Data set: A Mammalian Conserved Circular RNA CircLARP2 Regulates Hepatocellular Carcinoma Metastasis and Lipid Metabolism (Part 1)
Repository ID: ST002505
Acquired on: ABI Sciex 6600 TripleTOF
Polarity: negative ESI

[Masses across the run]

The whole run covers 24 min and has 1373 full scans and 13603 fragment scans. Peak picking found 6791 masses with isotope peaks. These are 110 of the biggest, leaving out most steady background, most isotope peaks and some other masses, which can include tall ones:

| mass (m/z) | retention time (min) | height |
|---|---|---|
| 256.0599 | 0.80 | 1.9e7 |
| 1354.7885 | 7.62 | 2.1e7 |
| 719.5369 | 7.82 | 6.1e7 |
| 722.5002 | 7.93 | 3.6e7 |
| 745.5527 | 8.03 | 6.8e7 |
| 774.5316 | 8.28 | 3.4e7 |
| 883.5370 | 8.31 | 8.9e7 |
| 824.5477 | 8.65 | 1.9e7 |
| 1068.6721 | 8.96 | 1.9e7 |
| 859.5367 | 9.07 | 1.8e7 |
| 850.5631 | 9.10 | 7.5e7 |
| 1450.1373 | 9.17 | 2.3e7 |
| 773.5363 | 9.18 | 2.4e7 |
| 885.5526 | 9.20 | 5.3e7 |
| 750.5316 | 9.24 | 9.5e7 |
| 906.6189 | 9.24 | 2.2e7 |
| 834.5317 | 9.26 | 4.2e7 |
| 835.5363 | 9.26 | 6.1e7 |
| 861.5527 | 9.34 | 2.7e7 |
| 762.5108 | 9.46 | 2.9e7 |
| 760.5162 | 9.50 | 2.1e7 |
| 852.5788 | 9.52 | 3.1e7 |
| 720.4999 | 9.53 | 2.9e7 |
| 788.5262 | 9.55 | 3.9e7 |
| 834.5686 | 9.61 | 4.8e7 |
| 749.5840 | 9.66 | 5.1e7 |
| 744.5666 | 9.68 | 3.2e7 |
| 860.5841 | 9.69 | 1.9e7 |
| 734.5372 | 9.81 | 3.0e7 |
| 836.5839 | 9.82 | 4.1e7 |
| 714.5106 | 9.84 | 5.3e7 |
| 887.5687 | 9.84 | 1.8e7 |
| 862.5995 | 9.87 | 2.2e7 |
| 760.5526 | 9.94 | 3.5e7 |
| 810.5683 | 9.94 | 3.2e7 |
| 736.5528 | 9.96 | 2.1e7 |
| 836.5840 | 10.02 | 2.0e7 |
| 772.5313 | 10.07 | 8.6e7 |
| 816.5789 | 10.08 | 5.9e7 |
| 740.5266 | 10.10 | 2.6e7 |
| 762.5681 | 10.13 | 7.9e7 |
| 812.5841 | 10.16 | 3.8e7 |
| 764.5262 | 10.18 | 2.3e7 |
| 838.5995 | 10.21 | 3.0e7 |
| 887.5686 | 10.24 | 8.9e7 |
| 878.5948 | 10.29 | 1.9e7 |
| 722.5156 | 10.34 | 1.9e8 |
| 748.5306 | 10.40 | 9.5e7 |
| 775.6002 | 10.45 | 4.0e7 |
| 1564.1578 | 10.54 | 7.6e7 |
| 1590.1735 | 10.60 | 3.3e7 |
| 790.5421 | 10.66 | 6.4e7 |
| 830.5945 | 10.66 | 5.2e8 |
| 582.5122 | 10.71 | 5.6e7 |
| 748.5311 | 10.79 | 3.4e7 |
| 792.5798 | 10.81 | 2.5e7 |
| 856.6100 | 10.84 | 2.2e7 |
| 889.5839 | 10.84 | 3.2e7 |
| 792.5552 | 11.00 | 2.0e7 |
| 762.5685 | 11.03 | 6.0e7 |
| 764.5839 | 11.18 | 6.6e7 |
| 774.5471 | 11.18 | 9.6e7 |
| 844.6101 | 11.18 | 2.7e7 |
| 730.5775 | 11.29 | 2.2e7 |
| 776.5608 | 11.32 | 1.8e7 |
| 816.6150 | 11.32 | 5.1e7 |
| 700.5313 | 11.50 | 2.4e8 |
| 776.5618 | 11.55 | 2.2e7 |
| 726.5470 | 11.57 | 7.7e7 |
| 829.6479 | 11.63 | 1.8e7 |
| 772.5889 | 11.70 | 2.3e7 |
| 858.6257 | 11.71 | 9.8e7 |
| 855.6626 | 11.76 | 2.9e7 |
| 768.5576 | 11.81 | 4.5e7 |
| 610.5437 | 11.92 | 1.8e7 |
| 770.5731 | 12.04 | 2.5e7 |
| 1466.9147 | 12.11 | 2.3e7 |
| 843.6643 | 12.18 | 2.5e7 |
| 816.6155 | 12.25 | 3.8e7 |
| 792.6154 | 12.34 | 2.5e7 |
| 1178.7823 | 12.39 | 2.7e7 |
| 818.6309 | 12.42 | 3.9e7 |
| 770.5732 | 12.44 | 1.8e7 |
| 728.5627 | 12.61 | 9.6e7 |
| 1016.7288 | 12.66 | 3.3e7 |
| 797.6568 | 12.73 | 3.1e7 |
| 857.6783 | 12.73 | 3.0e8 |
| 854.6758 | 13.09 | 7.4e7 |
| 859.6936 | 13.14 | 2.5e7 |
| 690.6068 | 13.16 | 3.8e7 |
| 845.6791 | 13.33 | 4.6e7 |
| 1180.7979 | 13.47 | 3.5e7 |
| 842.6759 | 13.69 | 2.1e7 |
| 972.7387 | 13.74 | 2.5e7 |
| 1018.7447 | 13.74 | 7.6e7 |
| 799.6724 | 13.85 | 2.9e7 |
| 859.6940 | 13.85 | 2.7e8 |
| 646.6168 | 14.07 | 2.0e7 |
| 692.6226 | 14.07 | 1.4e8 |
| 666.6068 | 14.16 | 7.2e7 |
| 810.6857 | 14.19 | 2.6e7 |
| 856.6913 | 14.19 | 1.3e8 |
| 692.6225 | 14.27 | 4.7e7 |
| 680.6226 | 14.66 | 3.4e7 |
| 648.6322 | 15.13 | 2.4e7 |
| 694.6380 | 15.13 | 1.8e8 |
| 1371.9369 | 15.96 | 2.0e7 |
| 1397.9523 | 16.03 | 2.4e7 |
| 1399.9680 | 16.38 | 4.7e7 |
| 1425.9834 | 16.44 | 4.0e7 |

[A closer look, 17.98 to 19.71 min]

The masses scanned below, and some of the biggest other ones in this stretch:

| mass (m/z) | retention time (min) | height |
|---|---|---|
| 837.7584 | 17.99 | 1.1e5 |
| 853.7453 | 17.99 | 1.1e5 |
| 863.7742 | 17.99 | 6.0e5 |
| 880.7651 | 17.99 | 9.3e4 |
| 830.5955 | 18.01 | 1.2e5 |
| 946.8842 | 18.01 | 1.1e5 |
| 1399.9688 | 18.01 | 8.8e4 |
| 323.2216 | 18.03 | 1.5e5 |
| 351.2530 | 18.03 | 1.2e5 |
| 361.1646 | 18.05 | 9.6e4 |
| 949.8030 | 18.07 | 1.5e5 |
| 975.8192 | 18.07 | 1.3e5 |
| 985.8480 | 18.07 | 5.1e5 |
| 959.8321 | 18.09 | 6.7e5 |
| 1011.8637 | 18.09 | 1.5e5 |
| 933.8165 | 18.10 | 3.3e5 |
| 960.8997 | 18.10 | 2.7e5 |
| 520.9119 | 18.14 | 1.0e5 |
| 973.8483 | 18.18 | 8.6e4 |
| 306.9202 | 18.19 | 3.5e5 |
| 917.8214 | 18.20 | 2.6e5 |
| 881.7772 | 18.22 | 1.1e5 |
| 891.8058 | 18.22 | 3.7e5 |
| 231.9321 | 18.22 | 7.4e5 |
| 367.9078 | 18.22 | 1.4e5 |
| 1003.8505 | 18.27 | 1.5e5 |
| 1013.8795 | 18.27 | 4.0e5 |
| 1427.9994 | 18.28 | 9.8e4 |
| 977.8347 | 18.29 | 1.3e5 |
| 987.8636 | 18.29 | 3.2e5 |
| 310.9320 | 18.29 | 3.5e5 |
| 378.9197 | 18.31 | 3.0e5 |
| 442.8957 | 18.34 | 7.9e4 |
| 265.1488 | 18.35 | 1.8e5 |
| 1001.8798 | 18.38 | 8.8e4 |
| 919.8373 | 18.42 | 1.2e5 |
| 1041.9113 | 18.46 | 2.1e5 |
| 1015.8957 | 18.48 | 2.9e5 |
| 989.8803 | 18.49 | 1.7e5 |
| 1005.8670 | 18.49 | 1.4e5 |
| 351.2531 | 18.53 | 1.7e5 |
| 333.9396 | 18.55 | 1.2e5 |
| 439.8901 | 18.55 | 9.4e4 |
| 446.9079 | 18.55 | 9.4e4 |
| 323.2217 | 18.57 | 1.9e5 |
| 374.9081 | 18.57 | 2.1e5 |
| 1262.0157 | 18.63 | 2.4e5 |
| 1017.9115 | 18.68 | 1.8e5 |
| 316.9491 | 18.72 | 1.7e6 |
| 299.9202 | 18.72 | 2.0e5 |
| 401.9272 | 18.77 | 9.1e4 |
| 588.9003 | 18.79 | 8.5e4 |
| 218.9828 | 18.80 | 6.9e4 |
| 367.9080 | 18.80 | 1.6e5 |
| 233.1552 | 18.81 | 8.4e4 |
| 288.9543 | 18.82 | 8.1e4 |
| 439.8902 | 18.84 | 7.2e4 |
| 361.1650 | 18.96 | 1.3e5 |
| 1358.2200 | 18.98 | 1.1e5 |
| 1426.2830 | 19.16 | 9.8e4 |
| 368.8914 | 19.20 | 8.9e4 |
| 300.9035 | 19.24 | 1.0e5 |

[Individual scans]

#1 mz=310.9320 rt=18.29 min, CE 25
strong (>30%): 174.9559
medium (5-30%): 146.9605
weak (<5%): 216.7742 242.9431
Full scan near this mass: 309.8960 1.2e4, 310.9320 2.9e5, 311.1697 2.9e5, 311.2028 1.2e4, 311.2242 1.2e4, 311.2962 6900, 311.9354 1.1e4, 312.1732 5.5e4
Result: Likely inorganic or metal-containing ion. (p = 0.80) The spectrum may be mixed.

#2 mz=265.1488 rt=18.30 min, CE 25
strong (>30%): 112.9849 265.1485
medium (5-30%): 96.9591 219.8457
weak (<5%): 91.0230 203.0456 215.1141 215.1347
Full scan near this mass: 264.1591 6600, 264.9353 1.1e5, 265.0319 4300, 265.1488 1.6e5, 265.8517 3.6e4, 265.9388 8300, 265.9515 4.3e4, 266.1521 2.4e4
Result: Ion formula probably C12H25O4S-.

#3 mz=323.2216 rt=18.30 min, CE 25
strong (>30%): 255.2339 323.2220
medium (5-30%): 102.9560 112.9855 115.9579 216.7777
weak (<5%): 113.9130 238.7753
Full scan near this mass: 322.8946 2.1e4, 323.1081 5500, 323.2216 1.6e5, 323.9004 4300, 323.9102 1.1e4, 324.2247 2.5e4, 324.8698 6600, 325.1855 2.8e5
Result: Tentatively Palmitic acid, CCCCCCCCCCCCCCCC(=O)O or a related isomer (C16H32O2, [M-H+HCOONa]-). This ion alone may not settle the call. (p = 0.69).
Peak assignments: 323.2220 = C17H32NaO4- precursor; 255.2339 = C16H31O2- (loss of CHNaO2); 112.9855 = C2H2NaO4-

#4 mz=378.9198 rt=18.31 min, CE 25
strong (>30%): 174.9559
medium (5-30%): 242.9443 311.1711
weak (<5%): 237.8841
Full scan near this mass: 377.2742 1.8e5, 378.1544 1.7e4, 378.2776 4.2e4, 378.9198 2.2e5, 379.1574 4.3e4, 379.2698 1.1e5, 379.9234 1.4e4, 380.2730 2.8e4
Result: Likely inorganic or metal-containing ion. This scan alone may not settle the call. (p = 0.78)

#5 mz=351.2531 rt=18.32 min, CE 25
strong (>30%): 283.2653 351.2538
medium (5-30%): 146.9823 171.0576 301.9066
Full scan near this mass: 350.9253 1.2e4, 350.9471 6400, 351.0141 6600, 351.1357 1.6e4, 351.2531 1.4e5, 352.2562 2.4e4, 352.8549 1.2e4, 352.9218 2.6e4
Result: Ion formula probably C19H36NaO4-. This ion alone may not settle the call. (p = 0.83).
Peak assignments: 351.2538 = C19H36NaO4- precursor; 283.2653 = C18H35O2- (loss of CHNaO2)

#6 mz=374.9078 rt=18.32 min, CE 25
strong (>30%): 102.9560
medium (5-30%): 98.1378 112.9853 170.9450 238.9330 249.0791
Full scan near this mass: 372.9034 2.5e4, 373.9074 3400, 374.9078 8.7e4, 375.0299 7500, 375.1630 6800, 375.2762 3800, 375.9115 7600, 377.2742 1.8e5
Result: Likely salt cluster ion: C5H5O10ClNa5-. (p = 0.97)

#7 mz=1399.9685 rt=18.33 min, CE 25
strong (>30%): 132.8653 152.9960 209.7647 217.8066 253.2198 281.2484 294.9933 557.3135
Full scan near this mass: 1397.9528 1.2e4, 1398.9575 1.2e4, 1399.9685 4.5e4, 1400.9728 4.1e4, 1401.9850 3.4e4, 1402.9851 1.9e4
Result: Tentatively the lipid CL 68:4 (C77H142O17P2, [M-H]-).

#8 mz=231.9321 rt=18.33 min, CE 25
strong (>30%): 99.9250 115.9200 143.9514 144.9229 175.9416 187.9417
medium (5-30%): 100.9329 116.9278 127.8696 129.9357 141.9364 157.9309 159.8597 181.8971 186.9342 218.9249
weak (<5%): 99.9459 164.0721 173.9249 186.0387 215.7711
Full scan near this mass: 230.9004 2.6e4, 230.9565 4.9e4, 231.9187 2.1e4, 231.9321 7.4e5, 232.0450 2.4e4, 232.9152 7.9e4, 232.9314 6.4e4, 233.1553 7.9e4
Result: Likely inorganic or metal-containing ion. (p = 0.80)

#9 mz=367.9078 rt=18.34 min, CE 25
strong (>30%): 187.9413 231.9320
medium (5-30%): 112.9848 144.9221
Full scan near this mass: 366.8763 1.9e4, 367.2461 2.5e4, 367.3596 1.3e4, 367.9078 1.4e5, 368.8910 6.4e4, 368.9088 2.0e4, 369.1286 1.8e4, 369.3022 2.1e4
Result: Likely inorganic or metal-containing ion. (p = 0.80)

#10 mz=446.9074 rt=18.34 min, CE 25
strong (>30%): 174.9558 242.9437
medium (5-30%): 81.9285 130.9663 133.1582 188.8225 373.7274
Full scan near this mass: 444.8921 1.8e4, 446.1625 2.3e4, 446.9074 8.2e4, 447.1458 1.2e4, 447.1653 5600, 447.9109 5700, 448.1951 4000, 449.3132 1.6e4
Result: Likely inorganic or metal-containing ion. (p = 0.65)

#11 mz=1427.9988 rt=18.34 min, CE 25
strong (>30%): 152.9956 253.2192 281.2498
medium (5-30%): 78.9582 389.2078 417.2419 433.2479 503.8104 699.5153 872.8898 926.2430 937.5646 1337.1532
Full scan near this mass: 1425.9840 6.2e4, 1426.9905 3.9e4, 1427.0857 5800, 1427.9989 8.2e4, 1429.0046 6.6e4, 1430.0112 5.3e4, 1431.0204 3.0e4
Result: Ion formula probably C79H145O17P2-. This scan alone may not settle the call.

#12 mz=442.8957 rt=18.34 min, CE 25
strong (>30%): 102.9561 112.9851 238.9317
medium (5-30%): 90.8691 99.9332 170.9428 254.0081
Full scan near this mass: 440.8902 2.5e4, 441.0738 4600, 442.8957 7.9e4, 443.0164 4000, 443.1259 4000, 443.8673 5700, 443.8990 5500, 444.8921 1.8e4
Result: Likely inorganic or metal-containing ion. (p = 0.80)

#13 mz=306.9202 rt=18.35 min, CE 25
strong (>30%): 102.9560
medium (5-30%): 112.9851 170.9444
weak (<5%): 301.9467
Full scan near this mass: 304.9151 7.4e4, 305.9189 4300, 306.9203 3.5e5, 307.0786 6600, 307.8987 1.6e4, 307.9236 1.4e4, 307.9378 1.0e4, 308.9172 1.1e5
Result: Likely inorganic or metal-containing ion. (p = 0.80)

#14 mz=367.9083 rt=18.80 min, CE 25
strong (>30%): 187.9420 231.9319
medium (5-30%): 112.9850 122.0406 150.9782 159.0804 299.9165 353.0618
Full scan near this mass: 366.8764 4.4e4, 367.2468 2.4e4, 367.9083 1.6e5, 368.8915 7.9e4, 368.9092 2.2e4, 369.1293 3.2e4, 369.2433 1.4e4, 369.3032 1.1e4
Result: Likely inorganic or metal-containing ion. (p = 0.80)

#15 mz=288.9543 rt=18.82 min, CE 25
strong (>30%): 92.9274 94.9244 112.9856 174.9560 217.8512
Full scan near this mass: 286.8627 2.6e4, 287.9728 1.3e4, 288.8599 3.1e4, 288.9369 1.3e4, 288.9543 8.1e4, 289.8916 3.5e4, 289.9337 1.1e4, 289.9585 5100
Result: Likely inorganic or metal-containing ion. (p = 0.80)

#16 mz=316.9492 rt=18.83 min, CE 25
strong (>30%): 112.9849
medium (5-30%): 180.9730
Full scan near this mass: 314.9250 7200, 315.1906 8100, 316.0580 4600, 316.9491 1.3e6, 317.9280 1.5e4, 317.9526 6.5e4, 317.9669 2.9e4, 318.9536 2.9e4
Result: Likely salt cluster ion: C5HO6F6Na2-. (p = 0.95)

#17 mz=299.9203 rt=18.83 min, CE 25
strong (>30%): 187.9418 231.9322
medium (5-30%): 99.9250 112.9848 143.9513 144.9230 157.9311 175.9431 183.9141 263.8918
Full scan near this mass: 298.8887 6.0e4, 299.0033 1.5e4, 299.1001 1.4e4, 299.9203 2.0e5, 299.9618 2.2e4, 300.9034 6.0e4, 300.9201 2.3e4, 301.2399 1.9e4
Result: Likely inorganic or metal-containing ion. (p = 0.80)

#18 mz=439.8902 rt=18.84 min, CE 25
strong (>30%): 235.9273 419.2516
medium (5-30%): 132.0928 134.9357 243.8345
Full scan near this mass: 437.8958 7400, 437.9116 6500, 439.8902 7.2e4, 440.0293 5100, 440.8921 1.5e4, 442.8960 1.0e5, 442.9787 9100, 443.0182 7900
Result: Likely inorganic or metal-containing ion. (p = 0.65)

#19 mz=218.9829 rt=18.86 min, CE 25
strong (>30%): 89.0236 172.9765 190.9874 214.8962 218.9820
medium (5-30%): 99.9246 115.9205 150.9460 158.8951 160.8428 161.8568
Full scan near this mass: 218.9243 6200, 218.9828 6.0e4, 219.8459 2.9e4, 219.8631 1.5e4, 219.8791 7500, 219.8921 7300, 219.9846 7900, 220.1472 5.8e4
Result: Likely inorganic or metal-containing ion. (p = 0.80)

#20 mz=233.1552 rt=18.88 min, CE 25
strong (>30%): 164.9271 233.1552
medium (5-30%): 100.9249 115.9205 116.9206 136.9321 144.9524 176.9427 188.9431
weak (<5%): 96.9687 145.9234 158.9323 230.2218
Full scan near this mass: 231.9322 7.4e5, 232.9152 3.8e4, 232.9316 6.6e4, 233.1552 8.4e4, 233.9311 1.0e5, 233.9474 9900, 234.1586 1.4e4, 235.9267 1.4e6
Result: Likely inorganic or metal-containing ion. (p = 0.80) The spectrum may be mixed.

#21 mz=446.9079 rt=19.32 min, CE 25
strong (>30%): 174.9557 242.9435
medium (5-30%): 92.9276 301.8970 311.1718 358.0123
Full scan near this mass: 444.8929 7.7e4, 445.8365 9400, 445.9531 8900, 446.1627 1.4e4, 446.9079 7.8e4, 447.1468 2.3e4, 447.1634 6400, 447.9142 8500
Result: Likely inorganic or metal-containing ion. (p = 0.80)

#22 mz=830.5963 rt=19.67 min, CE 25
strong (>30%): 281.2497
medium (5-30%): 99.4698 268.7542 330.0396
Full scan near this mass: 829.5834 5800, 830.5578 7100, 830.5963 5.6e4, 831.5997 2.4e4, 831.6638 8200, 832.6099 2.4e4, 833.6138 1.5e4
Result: Tentatively the lipid PC 36:2 (C44H84NO8P, [M+HCOO]-). This scan alone may not settle the call. (p = 0.69).
Peak assignments: 330.0396 = C12H13NO8P-; 281.2497 = C18H33O2-

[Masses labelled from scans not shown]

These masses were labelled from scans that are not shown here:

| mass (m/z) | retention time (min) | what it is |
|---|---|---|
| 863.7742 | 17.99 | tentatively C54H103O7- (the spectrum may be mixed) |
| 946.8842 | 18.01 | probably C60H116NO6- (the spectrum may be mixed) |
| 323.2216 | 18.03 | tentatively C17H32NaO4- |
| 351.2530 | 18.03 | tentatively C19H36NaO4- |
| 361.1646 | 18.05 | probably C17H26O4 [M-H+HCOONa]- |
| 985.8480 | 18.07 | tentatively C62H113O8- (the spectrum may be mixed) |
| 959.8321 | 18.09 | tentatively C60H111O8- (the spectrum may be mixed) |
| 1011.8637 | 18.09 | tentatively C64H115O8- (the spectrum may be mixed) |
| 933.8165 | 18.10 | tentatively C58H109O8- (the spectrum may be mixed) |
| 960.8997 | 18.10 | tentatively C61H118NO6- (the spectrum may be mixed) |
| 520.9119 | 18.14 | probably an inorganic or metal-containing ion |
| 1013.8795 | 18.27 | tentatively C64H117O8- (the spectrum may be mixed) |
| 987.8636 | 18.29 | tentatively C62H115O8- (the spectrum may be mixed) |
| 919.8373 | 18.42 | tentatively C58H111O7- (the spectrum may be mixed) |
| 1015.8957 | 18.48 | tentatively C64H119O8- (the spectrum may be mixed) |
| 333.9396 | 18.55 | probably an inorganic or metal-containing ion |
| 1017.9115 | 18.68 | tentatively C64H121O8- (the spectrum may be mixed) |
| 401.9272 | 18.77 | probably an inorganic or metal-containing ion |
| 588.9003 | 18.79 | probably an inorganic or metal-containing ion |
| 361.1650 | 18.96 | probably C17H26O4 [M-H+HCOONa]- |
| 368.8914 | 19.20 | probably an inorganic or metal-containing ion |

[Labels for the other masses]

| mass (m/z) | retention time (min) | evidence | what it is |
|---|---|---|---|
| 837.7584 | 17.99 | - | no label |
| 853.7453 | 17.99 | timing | probably [M+Cl]- of the molecule that gives 863.7742 (tentatively C53H102O5) |
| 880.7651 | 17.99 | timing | probably [M+NO3]- of the molecule that gives 863.7742 (tentatively C53H102O5) |
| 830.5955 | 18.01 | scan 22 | tentatively PC 36:2, C44H84NO8P [M+HCOO]- |
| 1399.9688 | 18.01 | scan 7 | tentatively CL 68:4, C77H142O17P2 [M-H]- |
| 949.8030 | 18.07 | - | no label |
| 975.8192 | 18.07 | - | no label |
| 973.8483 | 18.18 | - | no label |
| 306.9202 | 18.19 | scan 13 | probably an inorganic or metal-containing ion |
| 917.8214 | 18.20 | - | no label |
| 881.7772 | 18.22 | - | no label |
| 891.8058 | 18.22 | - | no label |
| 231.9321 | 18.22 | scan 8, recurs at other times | probably an inorganic or metal-containing ion (perhaps background, or a peak's tail) |
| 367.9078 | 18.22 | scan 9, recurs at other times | probably an inorganic or metal-containing ion (perhaps background, or a peak's tail) |
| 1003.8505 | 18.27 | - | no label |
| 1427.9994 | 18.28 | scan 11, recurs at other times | tentatively C79H145O17P2- (perhaps background, or a peak's tail) |
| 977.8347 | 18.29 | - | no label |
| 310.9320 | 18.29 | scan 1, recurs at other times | probably an inorganic or metal-containing ion (perhaps background, or a peak's tail) |
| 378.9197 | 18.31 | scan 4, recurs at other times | probably an inorganic or metal-containing ion (perhaps background, or a peak's tail) |
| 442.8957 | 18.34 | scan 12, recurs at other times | probably an inorganic or metal-containing ion (perhaps background, or a peak's tail) |
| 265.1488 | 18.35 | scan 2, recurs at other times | tentatively C12H25O4S- (perhaps background, or a peak's tail) |
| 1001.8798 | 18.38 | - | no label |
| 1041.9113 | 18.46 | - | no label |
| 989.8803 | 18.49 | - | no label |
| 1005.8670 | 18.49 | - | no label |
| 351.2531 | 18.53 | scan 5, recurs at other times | tentatively C19H36NaO4- (perhaps background, or a peak's tail) |
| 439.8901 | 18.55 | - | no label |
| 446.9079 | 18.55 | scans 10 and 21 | probably an inorganic or metal-containing ion |
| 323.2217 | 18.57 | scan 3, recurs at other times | tentatively Palmitic acid or an isomer, C16H32O2 [M-H+HCOONa]- (perhaps background, or a peak's tail) |
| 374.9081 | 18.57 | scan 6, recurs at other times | probably a salt cluster ion (perhaps background, or a peak's tail) |
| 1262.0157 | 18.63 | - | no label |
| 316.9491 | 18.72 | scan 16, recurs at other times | probably a salt cluster ion (perhaps background, or a peak's tail) |
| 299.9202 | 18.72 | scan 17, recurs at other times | probably an inorganic or metal-containing ion (perhaps background, or a peak's tail) |
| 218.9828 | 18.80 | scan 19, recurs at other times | probably an inorganic or metal-containing ion (perhaps background, or a peak's tail) |
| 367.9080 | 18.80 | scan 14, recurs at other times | probably an inorganic or metal-containing ion (perhaps background, or a peak's tail) |
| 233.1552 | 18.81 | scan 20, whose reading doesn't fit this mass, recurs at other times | no label (perhaps background, or a peak's tail) |
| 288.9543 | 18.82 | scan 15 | probably an inorganic or metal-containing ion |
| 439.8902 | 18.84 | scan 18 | probably an inorganic or metal-containing ion |
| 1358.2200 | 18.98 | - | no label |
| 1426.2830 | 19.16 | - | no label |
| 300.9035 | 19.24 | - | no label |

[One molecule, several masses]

- At 17.99 min, 3 masses probably come from one molecule, C53H102O5: 863.7742 [M+HCOO]-, 853.7453 [M+Cl]- and 880.7651 [M+NO3]-.